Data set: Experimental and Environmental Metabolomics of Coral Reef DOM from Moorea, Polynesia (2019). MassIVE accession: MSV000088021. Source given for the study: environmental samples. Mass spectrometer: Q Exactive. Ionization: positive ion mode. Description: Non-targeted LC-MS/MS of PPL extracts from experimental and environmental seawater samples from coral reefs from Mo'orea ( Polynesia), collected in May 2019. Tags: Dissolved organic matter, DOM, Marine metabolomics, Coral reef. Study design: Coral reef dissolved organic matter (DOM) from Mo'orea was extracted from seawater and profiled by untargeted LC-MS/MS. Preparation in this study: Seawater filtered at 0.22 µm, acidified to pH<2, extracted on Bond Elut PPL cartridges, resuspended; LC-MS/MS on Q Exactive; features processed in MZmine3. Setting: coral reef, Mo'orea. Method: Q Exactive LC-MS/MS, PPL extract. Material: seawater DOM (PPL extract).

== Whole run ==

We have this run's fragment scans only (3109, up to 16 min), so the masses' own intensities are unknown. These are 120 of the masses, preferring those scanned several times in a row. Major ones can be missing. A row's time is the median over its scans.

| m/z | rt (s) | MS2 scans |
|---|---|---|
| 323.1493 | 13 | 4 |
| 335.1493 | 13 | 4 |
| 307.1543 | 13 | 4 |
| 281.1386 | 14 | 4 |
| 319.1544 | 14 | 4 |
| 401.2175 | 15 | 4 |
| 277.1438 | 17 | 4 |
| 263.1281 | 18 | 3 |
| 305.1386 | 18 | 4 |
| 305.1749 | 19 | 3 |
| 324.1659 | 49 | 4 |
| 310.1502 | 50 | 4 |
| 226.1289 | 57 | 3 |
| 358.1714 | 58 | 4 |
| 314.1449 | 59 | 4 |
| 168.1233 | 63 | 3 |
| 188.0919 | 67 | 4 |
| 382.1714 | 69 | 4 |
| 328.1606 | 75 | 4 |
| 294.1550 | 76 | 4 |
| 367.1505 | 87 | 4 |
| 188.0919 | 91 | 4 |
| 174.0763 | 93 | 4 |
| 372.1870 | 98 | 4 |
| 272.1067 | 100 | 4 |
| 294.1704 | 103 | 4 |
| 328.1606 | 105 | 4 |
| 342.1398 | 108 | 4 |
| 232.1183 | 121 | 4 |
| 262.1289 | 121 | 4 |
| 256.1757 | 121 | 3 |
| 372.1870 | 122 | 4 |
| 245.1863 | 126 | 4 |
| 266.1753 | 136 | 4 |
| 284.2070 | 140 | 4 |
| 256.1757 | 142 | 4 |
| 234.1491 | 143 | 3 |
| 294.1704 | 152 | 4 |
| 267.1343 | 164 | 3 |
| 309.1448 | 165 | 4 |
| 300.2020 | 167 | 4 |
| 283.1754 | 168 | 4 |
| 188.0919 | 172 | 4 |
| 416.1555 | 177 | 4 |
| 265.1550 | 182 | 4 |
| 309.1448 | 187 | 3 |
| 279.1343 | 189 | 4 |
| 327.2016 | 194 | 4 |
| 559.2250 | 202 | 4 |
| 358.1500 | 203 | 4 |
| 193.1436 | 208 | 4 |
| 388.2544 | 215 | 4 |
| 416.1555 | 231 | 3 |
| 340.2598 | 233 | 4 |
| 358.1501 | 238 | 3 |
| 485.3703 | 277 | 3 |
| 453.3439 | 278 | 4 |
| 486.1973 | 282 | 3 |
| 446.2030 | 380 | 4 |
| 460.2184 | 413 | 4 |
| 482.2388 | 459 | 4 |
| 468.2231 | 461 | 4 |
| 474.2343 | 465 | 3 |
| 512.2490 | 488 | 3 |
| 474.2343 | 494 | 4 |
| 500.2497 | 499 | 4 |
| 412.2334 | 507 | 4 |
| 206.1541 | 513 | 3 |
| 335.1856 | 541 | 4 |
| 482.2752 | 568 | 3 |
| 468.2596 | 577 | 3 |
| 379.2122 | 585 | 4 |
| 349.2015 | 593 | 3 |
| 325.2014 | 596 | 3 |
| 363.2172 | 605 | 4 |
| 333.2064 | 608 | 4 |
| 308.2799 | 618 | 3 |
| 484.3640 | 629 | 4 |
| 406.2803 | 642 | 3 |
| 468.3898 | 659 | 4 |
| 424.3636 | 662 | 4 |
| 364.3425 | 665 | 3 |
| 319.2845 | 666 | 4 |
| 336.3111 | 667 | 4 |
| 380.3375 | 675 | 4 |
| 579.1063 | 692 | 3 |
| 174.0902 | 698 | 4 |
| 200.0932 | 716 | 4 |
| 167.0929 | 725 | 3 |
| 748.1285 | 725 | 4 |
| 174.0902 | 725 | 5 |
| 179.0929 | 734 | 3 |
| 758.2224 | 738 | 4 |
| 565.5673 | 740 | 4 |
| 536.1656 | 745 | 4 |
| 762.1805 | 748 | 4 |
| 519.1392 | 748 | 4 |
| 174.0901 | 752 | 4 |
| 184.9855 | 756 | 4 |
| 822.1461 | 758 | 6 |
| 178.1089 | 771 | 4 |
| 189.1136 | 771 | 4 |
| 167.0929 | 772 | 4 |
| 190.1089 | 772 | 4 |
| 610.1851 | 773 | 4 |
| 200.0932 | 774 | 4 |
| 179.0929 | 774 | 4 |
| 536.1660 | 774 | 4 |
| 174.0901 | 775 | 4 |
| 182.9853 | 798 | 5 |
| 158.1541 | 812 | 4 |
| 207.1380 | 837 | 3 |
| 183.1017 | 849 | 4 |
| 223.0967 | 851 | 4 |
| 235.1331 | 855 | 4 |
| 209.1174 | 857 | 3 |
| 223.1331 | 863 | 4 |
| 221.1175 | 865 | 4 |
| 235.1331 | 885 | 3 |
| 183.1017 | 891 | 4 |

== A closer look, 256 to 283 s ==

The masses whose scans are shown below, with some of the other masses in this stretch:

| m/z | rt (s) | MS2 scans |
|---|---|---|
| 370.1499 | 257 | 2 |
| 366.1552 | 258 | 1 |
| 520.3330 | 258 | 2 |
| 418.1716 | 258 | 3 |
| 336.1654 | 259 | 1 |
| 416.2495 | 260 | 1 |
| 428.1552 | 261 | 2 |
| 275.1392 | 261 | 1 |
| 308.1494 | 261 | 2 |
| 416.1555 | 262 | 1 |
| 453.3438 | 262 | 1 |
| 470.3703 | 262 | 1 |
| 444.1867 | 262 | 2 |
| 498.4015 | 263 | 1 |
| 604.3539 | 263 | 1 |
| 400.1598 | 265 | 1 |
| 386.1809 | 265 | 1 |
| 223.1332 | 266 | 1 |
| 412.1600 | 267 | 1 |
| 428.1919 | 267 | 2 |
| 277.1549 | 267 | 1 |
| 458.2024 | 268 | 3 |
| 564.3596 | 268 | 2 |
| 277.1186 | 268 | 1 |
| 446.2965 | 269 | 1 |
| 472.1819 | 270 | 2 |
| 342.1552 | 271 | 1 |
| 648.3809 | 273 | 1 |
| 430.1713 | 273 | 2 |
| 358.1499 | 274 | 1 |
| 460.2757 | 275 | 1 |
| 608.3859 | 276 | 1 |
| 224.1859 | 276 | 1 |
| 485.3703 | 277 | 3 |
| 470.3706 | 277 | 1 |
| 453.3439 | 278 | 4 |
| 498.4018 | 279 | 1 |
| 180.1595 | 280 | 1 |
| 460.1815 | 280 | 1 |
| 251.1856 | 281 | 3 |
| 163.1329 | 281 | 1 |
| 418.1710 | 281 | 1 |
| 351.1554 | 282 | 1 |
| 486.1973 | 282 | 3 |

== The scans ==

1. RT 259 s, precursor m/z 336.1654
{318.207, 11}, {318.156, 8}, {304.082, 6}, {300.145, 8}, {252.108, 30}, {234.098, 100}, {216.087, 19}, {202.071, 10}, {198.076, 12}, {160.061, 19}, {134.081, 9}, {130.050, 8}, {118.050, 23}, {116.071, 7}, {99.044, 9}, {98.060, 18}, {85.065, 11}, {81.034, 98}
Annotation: Ion C14H26NO8+, likely [M+H]+ of C14H25NO8; structure open. (p = 0.83).
Assigned peaks: 81.034 C5H5O+; 85.065 C5H9O+; 98.060 C5H8NO+; 99.044 C5H7O2+; 116.071 C5H10NO2+; 118.050 C4H8NO3+; 130.050 C5H8NO3+; 134.081 C5H12NO3+; 160.061 C6H10NO4+; 202.071 C8H12NO5+; 216.087 C9H14NO5+; 234.098 C9H16NO6+; 252.108 C9H18NO7+; 300.145 C14H22NO6+; 318.156 C14H24NO7+

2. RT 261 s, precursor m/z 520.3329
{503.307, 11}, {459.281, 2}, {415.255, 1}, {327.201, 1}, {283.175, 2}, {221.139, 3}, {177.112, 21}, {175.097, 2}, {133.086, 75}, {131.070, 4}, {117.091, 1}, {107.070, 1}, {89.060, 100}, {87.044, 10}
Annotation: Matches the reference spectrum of undecaethylene glycol. Formula C22H46O12, ion [M+NH4]+, structure OCCOCCOCCOCCOCCOCCOCCOCCOCCOCCOCCO. Regioisomers cannot be ruled out by MS2. Compound class: Organic oxygen compounds / Organooxygen compounds.
Assigned peaks: 87.044 C4H7O2+; 89.060 C4H9O2+; 131.070 C6H11O3+; 133.086 C6H13O3+; 175.097 C8H15O4+; 177.112 C8H17O4+; 221.139 C10H21O5+; 503.307 C22H47O12+

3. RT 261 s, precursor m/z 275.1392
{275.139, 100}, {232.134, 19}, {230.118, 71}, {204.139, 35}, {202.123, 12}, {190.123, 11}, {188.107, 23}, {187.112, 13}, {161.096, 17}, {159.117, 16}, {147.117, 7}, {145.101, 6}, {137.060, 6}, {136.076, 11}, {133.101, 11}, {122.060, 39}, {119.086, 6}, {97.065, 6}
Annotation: The ion is C15H19N2O3+. (p = 1.00).
Assigned peaks: 97.065 C6H9O+; 119.086 C9H11+; 122.060 C7H8NO+; 133.101 C10H13+; 136.076 C8H10NO+; 137.060 C8H9O2+; 145.101 C11H13+; 147.117 C11H15+; 159.117 C12H15+; 161.096 C11H13O+; 187.112 C13H15O+; 188.107 C12H14NO+; 190.123 C12H16NO+; 202.123 C13H16NO+; 204.139 C13H18NO+; 230.118 C14H16NO2+; 232.134 C14H18NO2+; 275.139 C15H19N2O3+ precursor

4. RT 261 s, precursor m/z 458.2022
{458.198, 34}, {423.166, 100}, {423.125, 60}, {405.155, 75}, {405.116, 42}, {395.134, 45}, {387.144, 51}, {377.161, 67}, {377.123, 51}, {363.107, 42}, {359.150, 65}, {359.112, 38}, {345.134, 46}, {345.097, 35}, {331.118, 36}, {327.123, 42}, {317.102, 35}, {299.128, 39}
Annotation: Ion C21H32NO10+, likely [M+NH4]+ of C21H28O10; structure open. (p = 0.96).
Assigned peaks: 299.128 C18H19O4+; 327.123 C19H19O5+; 331.118 C18H19O6+; 345.097 C18H17O7+; 345.134 C19H21O6+; 359.112 C19H19O7+; 359.150 C20H23O6+; 363.107 C18H19O8+; 377.123 C19H21O8+; 377.161 C20H25O7+; 387.144 C21H23O7+; 395.134 C19H23O9+; 405.155 C21H25O8+; 423.166 C21H27O9+; 458.198 C21H32NO10+ precursor

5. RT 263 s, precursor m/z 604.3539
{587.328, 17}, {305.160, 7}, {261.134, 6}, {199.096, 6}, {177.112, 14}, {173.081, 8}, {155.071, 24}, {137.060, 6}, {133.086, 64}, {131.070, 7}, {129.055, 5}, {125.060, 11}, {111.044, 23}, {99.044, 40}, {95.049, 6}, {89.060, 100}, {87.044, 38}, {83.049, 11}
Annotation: Ion C26H54NO14+, likely [M+NH4]+ of C26H50O14; structure open. (p = 0.97).
Assigned peaks: 83.049 C5H7O+; 87.044 C4H7O2+; 89.060 C4H9O2+; 95.049 C6H7O+; 99.044 C5H7O2+; 111.044 C6H7O2+; 125.060 C7H9O2+; 129.055 C6H9O3+; 131.070 C6H11O3+; 133.086 C6H13O3+; 137.060 C8H9O2+; 155.071 C8H11O3+; 173.081 C8H13O4+; 177.112 C8H17O4+; 199.096 C10H15O4+; 261.134 C12H21O6+; 305.160 C14H25O7+; 587.328 C26H51O14+

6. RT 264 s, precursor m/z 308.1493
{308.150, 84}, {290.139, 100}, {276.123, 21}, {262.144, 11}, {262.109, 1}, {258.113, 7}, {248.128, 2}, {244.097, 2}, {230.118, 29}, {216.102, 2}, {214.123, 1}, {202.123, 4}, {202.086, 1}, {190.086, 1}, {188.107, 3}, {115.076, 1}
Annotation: Ion C16H22NO5+, likely [M+H]+ of C16H21NO5; structure open. (p = 0.98).
Assigned peaks: 230.118 C14H16NO2+; 258.113 C15H16NO3+; 262.144 C15H20NO3+; 276.123 C15H18NO4+; 290.139 C16H20NO4+; 308.150 C16H22NO5+ precursor

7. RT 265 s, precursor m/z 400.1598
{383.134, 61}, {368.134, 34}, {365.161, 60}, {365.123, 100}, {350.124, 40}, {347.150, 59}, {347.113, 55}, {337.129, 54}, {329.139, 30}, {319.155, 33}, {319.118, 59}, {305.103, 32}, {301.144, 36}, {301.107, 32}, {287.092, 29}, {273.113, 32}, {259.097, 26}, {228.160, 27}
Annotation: The ion is C18H26NO9+. (p = 1.00).
Assigned peaks: 228.160 C12H22NO3+; 259.097 C15H15O4+; 273.113 C16H17O4+; 287.092 C16H15O5+; 301.107 C17H17O5+; 305.103 C16H17O6+; 319.118 C17H19O6+; 337.129 C17H21O7+; 347.113 C18H19O7+; 350.124 C17H20NO7+; 365.123 C18H21O8+; 368.134 C17H22NO8+; 383.134 C18H23O9+

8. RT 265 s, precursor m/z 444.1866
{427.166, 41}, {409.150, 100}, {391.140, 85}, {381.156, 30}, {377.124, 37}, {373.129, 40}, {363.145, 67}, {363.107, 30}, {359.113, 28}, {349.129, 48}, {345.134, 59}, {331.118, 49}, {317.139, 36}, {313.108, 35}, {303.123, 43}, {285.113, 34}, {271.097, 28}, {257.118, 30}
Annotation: Ion C20H30NO10+, likely [M+NH4]+ of C20H26O10; structure open. (p = 0.98).
Assigned peaks: 285.113 C17H17O4+; 303.123 C17H19O5+; 313.108 C18H17O5+; 317.139 C18H21O5+; 331.118 C18H19O6+; 345.134 C19H21O6+; 349.129 C18H21O7+; 359.113 C19H19O7+; 363.107 C18H19O8+; 363.145 C19H23O7+; 373.129 C20H21O7+; 377.124 C19H21O8+; 381.156 C19H25O8+; 391.140 C20H23O8+; 409.150 C20H25O9+

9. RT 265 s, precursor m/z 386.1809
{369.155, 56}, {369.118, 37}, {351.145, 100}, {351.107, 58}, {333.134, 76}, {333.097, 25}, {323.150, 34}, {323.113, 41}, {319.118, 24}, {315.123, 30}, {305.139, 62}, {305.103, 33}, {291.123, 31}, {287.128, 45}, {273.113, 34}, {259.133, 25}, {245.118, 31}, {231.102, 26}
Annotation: Ion C18H28NO8+, likely [M+NH4]+ of C18H24O8; structure open. (p = 0.97).
Assigned peaks: 245.118 C15H17O3+; 259.133 C16H19O3+; 273.113 C16H17O4+; 287.128 C17H19O4+; 291.123 C16H19O5+; 305.103 C16H17O6+; 305.139 C17H21O5+; 315.123 C18H19O5+; 319.118 C17H19O6+; 323.113 C16H19O7+; 323.150 C17H23O6+; 333.134 C18H21O6+; 351.145 C18H23O7+; 369.155 C18H25O8+

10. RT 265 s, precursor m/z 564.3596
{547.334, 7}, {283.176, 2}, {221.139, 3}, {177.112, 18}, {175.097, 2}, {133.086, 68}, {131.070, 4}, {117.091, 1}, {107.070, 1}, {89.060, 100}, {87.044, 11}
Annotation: [M+NH4]+ of dodecaethylene glycol (C24H50O13); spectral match. OCCOCCOCCOCCOCCOCCOCCOCCOCCOCCOCCOCCO. (Organic oxygen compounds > Organooxygen compounds).
Assigned peaks: 87.044 C4H7O2+; 89.060 C4H9O2+; 117.091 C6H13O2+; 131.070 C6H11O3+; 133.086 C6H13O3+; 175.097 C8H15O4+; 177.112 C8H17O4+; 221.139 C10H21O5+; 547.334 C24H51O13+

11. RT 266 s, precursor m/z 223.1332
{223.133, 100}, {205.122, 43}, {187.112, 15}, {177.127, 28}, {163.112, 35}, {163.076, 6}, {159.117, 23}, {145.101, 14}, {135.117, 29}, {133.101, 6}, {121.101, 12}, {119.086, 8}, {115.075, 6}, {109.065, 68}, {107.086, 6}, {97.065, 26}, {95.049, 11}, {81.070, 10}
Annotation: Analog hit: Rupestonic acid | C=C(C(=O)O)C1CCC(C)C2CC(=O)C(C)=C2C1 | [M+H]+ | delta -26.0157 | -C2H2. Formula C13H18O3, [M+H]+. The scaffold is a hypothesis.
Assigned peaks: 81.070 C6H9+; 95.049 C6H7O+; 97.065 C6H9O+; 107.086 C8H11+; 109.065 C7H9O+; 119.086 C9H11+; 121.101 C9H13+; 133.101 C10H13+; 135.117 C10H15+; 145.101 C11H13+; 159.117 C12H15+; 163.076 C10H11O2+; 163.112 C11H15O+; 177.127 C12H17O+; 187.112 C13H15O+; 205.122 C13H17O2+; 223.133 C13H19O3+ precursor

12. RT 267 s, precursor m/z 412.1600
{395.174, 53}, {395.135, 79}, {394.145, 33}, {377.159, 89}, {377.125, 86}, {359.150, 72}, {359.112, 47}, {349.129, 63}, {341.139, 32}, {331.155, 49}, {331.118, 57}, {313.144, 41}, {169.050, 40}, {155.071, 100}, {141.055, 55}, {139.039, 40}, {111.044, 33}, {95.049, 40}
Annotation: The ion is C19H26NO9+. (p = 0.95).
Assigned peaks: 95.049 C6H7O+; 111.044 C6H7O2+; 139.039 C7H7O3+; 141.055 C7H9O3+; 155.071 C8H11O3+; 169.050 C8H9O4+; 331.118 C18H19O6+; 349.129 C18H21O7+; 359.112 C19H19O7+; 377.125 C19H21O8+; 395.135 C19H23O9+

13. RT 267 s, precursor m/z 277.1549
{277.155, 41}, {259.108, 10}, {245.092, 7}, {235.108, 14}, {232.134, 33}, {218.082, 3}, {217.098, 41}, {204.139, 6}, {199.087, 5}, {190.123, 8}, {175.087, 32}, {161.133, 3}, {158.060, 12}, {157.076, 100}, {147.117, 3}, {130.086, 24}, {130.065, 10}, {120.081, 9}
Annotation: Best ion formula, uncertain: C15H21N2O3+. (p = 0.85).
Assigned peaks: 120.081 C8H10N+; 130.065 C9H8N+; 130.086 C6H12NO2+; 157.076 C10H9N2+; 158.060 C10H8NO+; 175.087 C10H11N2O+; 190.123 C12H16NO+; 199.087 C12H11N2O+; 204.139 C13H18NO+; 217.098 C12H13N2O2+; 232.134 C14H18NO2+; 235.108 C12H15N2O3+; 277.155 C15H21N2O3+ precursor

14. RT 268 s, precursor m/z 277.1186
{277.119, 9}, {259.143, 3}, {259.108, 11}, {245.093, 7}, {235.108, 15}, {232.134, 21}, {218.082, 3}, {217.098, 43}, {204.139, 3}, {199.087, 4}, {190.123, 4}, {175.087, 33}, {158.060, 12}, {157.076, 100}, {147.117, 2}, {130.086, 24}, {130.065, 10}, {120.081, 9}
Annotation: Ion C14H17N2O4+, likely [M+H]+ of C14H16N2O4; structure open. (p = 0.88).
Structure candidates for C14H16N2O4 [M+H]+, most likely first: COC(=O)C1CC2(O)c3ccccc3NC2N1C(C)=O 0.14; COC(=O)C(Cc1c(O)[nH]c2ccccc12)NC(C)=O 0.05; methyl 2-acetamido-3-(1-hydroxyindol-3-yl)propanoate, COC(=O)C(Cc1cn(O)c2ccccc12)NC(C)=O 0.04; not listed 0.77
Assigned peaks: 120.081 C8H10N+; 130.065 C9H8N+; 130.086 C6H12NO2+; 157.076 C10H9N2+; 158.060 C10H8NO+; 175.087 C10H11N2O+; 190.123 C12H16NO+; 199.087 C12H11N2O+; 217.098 C12H13N2O2+; 235.108 C12H15N2O3+; 245.093 C13H13N2O3+; 259.108 C14H15N2O3+; 277.119 C14H17N2O4+ precursor

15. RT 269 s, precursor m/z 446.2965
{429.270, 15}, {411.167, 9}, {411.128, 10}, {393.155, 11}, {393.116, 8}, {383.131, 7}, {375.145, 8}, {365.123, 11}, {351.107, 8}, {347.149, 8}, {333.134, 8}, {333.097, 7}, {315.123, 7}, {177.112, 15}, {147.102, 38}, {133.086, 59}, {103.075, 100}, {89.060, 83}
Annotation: Ion C19H44NO10+, likely [M+NH4]+ of C19H40O10; structure open. (p = 0.99). Likely class: Organooxygen compounds.
Structure candidates for C19H40O10 [M+NH4]+, most likely first: nonaethylene glycol monomethyl ether, COCCOCCOCCOCCOCCOCCOCCOCCOCCO 0.25; not listed 0.75
Assigned peaks: 89.060 C4H9O2+; 103.075 C5H11O2+; 133.086 C6H13O3+; 147.102 C7H15O3+; 177.112 C8H17O4+; 429.270 C19H41O10+

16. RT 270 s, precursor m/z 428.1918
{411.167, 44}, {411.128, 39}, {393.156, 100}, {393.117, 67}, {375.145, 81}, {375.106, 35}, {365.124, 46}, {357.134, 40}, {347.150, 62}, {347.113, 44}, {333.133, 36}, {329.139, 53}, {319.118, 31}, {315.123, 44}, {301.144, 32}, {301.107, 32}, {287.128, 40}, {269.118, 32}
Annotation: Ion C20H30NO9+, likely [M+NH4]+ of C20H26O9; structure open. (p = 0.99).
Assigned peaks: 269.118 C17H17O3+; 287.128 C17H19O4+; 301.107 C17H17O5+; 301.144 C18H21O4+; 315.123 C18H19O5+; 319.118 C17H19O6+; 329.139 C19H21O5+; 333.133 C18H21O6+; 347.113 C18H19O7+; 347.150 C19H23O6+; 357.134 C20H21O6+; 365.124 C18H21O8+; 375.145 C20H23O7+; 393.156 C20H25O8+

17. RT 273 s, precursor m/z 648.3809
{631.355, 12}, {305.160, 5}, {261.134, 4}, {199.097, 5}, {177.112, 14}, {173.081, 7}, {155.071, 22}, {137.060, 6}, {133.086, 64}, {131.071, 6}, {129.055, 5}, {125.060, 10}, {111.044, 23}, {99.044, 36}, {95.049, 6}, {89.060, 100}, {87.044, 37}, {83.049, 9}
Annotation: Ion C28H58NO15+, likely [M+NH4]+ of C28H54O15; structure open. (p = 0.97).
Structure candidates for C28H54O15 [M+NH4]+, most likely first: OCCOCCOCCOCCOCCOCCOC1COC2C(OCCOCCOCCOCCOCCO)COC12 (in silico) 0.14; not listed 0.86
Assigned peaks: 83.049 C5H7O+; 87.044 C4H7O2+; 89.060 C4H9O2+; 95.049 C6H7O+; 99.044 C5H7O2+; 111.044 C6H7O2+; 125.060 C7H9O2+; 129.055 C6H9O3+; 131.071 C6H11O3+; 133.086 C6H13O3+; 137.060 C8H9O2+; 155.071 C8H11O3+; 173.081 C8H13O4+; 177.112 C8H17O4+; 199.097 C10H15O4+; 261.134 C12H21O6+; 305.160 C14H25O7+; 631.355 C28H55O15+

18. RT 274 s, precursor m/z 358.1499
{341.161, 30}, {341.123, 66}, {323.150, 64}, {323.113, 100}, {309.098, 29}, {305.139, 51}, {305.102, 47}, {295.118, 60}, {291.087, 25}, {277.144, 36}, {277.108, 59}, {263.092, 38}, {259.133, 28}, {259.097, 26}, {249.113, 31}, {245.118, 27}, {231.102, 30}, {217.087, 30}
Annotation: Ion C16H24NO8+, likely [M+NH4]+ of C16H20O8; structure open. (p = 0.99).
Assigned peaks: 217.087 C13H13O3+; 231.102 C14H15O3+; 245.118 C15H17O3+; 249.113 C14H17O4+; 259.097 C15H15O4+; 263.092 C14H15O5+; 277.108 C15H17O5+; 291.087 C15H15O6+; 295.118 C15H19O6+; 305.102 C16H17O6+; 309.098 C15H17O7+; 323.113 C16H19O7+; 341.123 C16H21O8+

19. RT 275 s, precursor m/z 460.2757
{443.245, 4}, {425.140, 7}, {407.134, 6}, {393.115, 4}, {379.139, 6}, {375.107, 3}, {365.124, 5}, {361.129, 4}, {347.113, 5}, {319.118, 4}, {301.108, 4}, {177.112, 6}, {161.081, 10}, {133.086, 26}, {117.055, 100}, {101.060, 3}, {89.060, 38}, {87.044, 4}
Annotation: Ion C19H42NO11+, likely [M+NH4]+ of C19H38O11; structure open. (p = 0.99). Likely class: Carboxylic acids and derivatives.
Structure candidates for C19H38O11 [M+NH4]+, most likely first: COC(=O)COCCOCCOCCOCCOCCOCCOCCOCCO 0.23; O=C(O)CCOCCOCCOCCOCCOCCOCCOCCOCCO 0.07; not listed 0.70
Assigned peaks: 87.044 C4H7O2+; 89.060 C4H9O2+; 117.055 C5H9O3+; 133.086 C6H13O3+; 161.081 C7H13O4+; 177.112 C8H17O4+

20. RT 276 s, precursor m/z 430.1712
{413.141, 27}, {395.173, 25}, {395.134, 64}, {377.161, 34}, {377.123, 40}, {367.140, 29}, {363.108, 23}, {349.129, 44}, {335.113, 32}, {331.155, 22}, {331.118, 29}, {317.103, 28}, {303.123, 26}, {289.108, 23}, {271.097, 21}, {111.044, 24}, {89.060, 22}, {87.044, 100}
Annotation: Ion C19H28NO10+, likely [M+NH4]+ of C19H24O10; structure open. (p = 0.99).
Assigned peaks: 87.044 C4H7O2+; 89.060 C4H9O2+; 111.044 C6H7O2+; 271.097 C16H15O4+; 289.108 C16H17O5+; 303.123 C17H19O5+; 317.103 C17H17O6+; 331.118 C18H19O6+; 335.113 C17H19O7+; 349.129 C18H21O7+; 363.108 C18H19O8+; 367.140 C18H23O8+; 377.123 C19H21O8+; 395.134 C19H23O9+

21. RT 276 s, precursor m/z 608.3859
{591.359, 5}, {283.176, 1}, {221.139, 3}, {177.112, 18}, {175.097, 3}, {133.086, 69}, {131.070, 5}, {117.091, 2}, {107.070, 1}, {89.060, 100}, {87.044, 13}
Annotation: [M+NH4]+ of C26H54O14. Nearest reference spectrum HO-PEG13-OH, OCCOCCOCCOCCOCCOCCOCCOCCOCCOCCOCCOCCOCCO; the fit is partial, so an isomer is as likely.
Assigned peaks: 87.044 C4H7O2+; 89.060 C4H9O2+; 117.091 C6H13O2+; 133.086 C6H13O3+; 177.112 C8H17O4+; 221.139 C10H21O5+

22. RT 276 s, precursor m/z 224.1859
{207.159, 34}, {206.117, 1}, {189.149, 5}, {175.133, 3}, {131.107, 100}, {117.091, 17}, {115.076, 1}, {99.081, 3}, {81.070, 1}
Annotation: Ion C10H26NO4+, likely [M+NH4]+ of C10H22O4; structure open. (p = 0.99). Likely class: Organooxygen compounds.
Structure candidates for C10H22O4 [M+NH4]+, most likely first: COCC(C)OCC(C)OCC(C)O 0.08; 3-[3-(3-methoxypropoxy)propoxy]propan-1-ol, COCCCOCCCOCCCO 0.07; 1-[1-(2-methoxypropoxy)propan-2-yloxy]propan-2-ol, COC(C)COCC(C)OCC(C)O 0.07; 1-[2-(2-methoxypropoxy)propoxy]propan-2-ol, COC(C)COC(C)COCC(C)O 0.03; not listed 0.75
Assigned peaks: 117.091 C6H13O2+; 131.107 C7H15O2+; 189.149 C10H21O3+; 207.159 C10H23O4+

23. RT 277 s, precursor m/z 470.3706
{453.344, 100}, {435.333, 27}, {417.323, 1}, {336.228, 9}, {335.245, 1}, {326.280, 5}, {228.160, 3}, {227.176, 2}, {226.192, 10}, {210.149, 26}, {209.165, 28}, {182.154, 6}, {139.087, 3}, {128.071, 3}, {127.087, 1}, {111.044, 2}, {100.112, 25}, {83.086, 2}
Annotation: Tentatively O=C1CCCCC(=O)NCCCCCCNC(=O)CCCCC(=O)NCCCCCCN1 (C24H44N4O4, [M+NH4]+). (p = 0.68). Likely class: Lactams.
Structure candidates for C24H44N4O4 [M+NH4]+, most likely first: O=C1CCCCC(=O)NCCCCCCNC(=O)CCCCC(=O)NCCCCCCN1 0.68; not listed 0.32
Assigned peaks: 100.112 C6H14N+; 182.154 C11H20NO+; 209.165 C12H21N2O+; 210.149 C12H20NO2+; 226.192 C12H24N3O+; 326.280 C18H36N3O2+; 435.333 C24H43N4O3+; 453.344 C24H45N4O4+

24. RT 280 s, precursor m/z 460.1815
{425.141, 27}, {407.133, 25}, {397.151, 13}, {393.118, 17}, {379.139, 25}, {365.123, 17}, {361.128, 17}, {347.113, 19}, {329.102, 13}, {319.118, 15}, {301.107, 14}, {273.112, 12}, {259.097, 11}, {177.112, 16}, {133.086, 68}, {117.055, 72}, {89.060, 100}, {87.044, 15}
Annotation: Ion C20H30NO11+, likely [M+NH4]+ of C20H26O11; structure open. (p = 0.76).
Assigned peaks: 87.044 C4H7O2+; 89.060 C4H9O2+; 117.055 C5H9O3+; 133.086 C6H13O3+; 177.112 C8H17O4+; 301.107 C17H17O5+; 319.118 C17H19O6+; 329.102 C18H17O6+; 347.113 C18H19O7+; 361.128 C19H21O7+; 365.123 C18H21O8+; 379.139 C19H23O8+; 393.118 C19H21O9+; 397.151 C19H25O9+; 407.133 C20H23O9+

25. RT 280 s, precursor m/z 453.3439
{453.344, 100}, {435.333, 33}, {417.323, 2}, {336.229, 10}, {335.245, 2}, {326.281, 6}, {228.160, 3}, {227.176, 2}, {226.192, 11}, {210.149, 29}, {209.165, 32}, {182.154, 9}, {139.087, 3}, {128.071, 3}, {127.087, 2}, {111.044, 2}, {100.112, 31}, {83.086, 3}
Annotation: Comes out with scan 23, and together they fit one molecule, C24H44N4O4, as [M+NH4]+ there and [M+H]+ here. So this ion is probably C24H45N4O4+.
Assigned peaks: 83.086 C6H11+; 100.112 C6H14N+; 111.044 C6H7O2+; 127.087 C6H11N2O+; 128.071 C6H10NO2+; 139.087 C7H11N2O+; 182.154 C11H20NO+; 209.165 C12H21N2O+; 210.149 C12H20NO2+; 226.192 C12H24N3O+; 227.176 C12H23N2O2+; 228.160 C12H22NO3+; 326.281 C18H36N3O2+; 335.245 C18H31N4O2+; 336.229 C18H30N3O3+; 417.323 C24H41N4O2+; 435.333 C24H43N4O3+; 453.344 C24H45N4O4+ precursor

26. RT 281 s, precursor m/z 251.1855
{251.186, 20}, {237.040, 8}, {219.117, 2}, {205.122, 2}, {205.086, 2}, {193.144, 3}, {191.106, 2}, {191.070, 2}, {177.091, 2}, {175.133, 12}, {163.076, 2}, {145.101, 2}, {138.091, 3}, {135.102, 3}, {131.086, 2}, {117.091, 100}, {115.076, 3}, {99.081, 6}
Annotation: Ion C12H27O5+, likely [M+H]+ of C12H26O5; structure open. (p = 0.98). Likely class: Organooxygen compounds.
Assigned peaks: 99.081 C6H11O+; 117.091 C6H13O2+; 175.133 C9H19O3+; 251.186 C12H27O5+ precursor

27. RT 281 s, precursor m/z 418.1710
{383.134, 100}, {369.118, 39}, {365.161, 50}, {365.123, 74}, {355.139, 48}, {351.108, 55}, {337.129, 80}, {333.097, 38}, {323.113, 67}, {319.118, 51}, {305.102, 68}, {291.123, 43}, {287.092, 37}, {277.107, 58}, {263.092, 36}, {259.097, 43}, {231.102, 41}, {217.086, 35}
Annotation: The ion is C18H28NO10+. (p = 0.99).
Assigned peaks: 217.086 C13H13O3+; 259.097 C15H15O4+; 277.107 C15H17O5+; 287.092 C16H15O5+; 291.123 C16H19O5+; 305.102 C16H17O6+; 319.118 C17H19O6+; 323.113 C16H19O7+; 333.097 C17H17O7+; 337.129 C17H21O7+; 351.108 C17H19O8+; 355.139 C17H23O8+; 365.123 C18H21O8+; 369.118 C17H21O9+; 383.134 C18H23O9+

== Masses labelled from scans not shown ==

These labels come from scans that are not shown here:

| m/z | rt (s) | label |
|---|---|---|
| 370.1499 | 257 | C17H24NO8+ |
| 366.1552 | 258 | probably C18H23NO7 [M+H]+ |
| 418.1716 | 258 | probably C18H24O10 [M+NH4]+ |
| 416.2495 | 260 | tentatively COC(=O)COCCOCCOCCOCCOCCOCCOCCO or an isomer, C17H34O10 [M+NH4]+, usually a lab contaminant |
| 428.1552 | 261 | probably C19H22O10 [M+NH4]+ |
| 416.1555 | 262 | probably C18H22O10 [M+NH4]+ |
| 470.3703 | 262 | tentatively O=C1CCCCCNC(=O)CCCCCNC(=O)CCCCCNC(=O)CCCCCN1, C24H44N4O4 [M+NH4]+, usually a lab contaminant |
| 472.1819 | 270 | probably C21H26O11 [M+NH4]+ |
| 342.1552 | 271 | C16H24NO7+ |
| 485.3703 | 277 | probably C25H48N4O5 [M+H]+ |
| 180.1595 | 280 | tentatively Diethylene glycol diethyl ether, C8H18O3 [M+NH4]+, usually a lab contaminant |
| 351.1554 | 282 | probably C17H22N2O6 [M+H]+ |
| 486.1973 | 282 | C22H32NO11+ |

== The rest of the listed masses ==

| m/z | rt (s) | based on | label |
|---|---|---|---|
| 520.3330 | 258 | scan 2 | putatively undecaethylene glycol, C22H46O12 [M+NH4]+, usually a lab contaminant |
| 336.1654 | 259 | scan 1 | probably C14H25NO8 [M+H]+ |
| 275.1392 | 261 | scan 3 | C15H19N2O3+ |
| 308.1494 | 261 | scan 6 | probably C16H21NO5 [M+H]+ |
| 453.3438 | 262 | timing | probably [M+H]+ of the molecule that gives 470.3703 (tentatively O=C1CCCCCNC(=O)CCCCCNC(=O)CCCCCNC(=O)CCCCCN1), usually a lab contaminant |
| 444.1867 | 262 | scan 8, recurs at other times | probably C20H26O10 [M+NH4]+ (perhaps background, or a peak's tail) |
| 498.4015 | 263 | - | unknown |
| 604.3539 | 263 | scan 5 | probably C26H50O14 [M+NH4]+, in a PEG-type series, so probably a contaminant |
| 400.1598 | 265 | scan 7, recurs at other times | C18H26NO9+ (perhaps background, or a peak's tail) |
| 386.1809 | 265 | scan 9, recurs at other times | probably C18H24O8 [M+NH4]+ (perhaps background, or a peak's tail) |
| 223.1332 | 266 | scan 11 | probably C13H18O3 [M+H]+ |
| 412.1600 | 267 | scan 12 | C19H26NO9+ |
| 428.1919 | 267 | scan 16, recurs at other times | probably C20H26O9 [M+NH4]+ (perhaps background, or a peak's tail) |
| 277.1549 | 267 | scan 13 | tentatively C15H21N2O3+ |
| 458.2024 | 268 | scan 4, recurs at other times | probably C21H28O10 [M+NH4]+ (perhaps background, or a peak's tail) |
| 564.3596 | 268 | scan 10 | putatively dodecaethylene glycol, C24H50O13 [M+NH4]+, usually a lab contaminant |
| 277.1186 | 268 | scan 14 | probably C14H16N2O4 [M+H]+ |
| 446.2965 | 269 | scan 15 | probably C19H40O10 [M+NH4]+ |
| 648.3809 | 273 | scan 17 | probably C28H54O15 [M+NH4]+, in a PEG-type series, so probably a contaminant |
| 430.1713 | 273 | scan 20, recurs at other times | probably C19H24O10 [M+NH4]+ (perhaps background, or a peak's tail) |
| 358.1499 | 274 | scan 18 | probably C16H20O8 [M+NH4]+ |
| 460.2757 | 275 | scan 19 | probably C19H38O11 [M+NH4]+, in a PEG-type series, so probably a contaminant |
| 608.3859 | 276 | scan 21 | tentatively HO-PEG13-OH or an isomer, C26H54O14 [M+NH4]+, usually a lab contaminant |
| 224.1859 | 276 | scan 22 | probably C10H22O4 [M+NH4]+ |
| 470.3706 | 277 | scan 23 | tentatively O=C1CCCCC(=O)NCCCCCCNC(=O)CCCCC(=O)NCCCCCCN1, C24H44N4O4 [M+NH4]+, usually a lab contaminant |
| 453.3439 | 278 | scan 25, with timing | probably [M+H]+ of the molecule that gives 470.3706 (tentatively O=C1CCCCC(=O)NCCCCCCNC(=O)CCCCC(=O)NCCCCCCN1), usually a lab contaminant |
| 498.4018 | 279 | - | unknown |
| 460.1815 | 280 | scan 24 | probably C20H26O11 [M+NH4]+ |
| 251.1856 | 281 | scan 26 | probably C12H26O5 [M+H]+ |
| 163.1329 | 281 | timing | probably [M+H]+ of the molecule that gives 180.1595 (tentatively Diethylene glycol diethyl ether), usually a lab contaminant |
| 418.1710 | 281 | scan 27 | C18H28NO10+ |

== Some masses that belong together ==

- At 262 s, 2 masses probably come from one molecule, tentatively O=C1CCCCCNC(=O)CCCCCNC(=O)CCCCCNC(=O)CCCCCN1 (C24H44N4O4), usually a lab contaminant: 470.3703 [M+NH4]+ and 453.3438 [M+H]+.
- At 277 s, 2 masses probably come from one molecule, tentatively O=C1CCCCC(=O)NCCCCCCNC(=O)CCCCC(=O)NCCCCCCN1 (C24H44N4O4), usually a lab contaminant: 470.3706 [M+NH4]+ and 453.3439 [M+H]+.
- At 280 s, 2 masses probably come from one molecule, tentatively Diethylene glycol diethyl ether (C8H18O3), usually a lab contaminant: 180.1595 [M+NH4]+ and 163.1329 [M+H]+.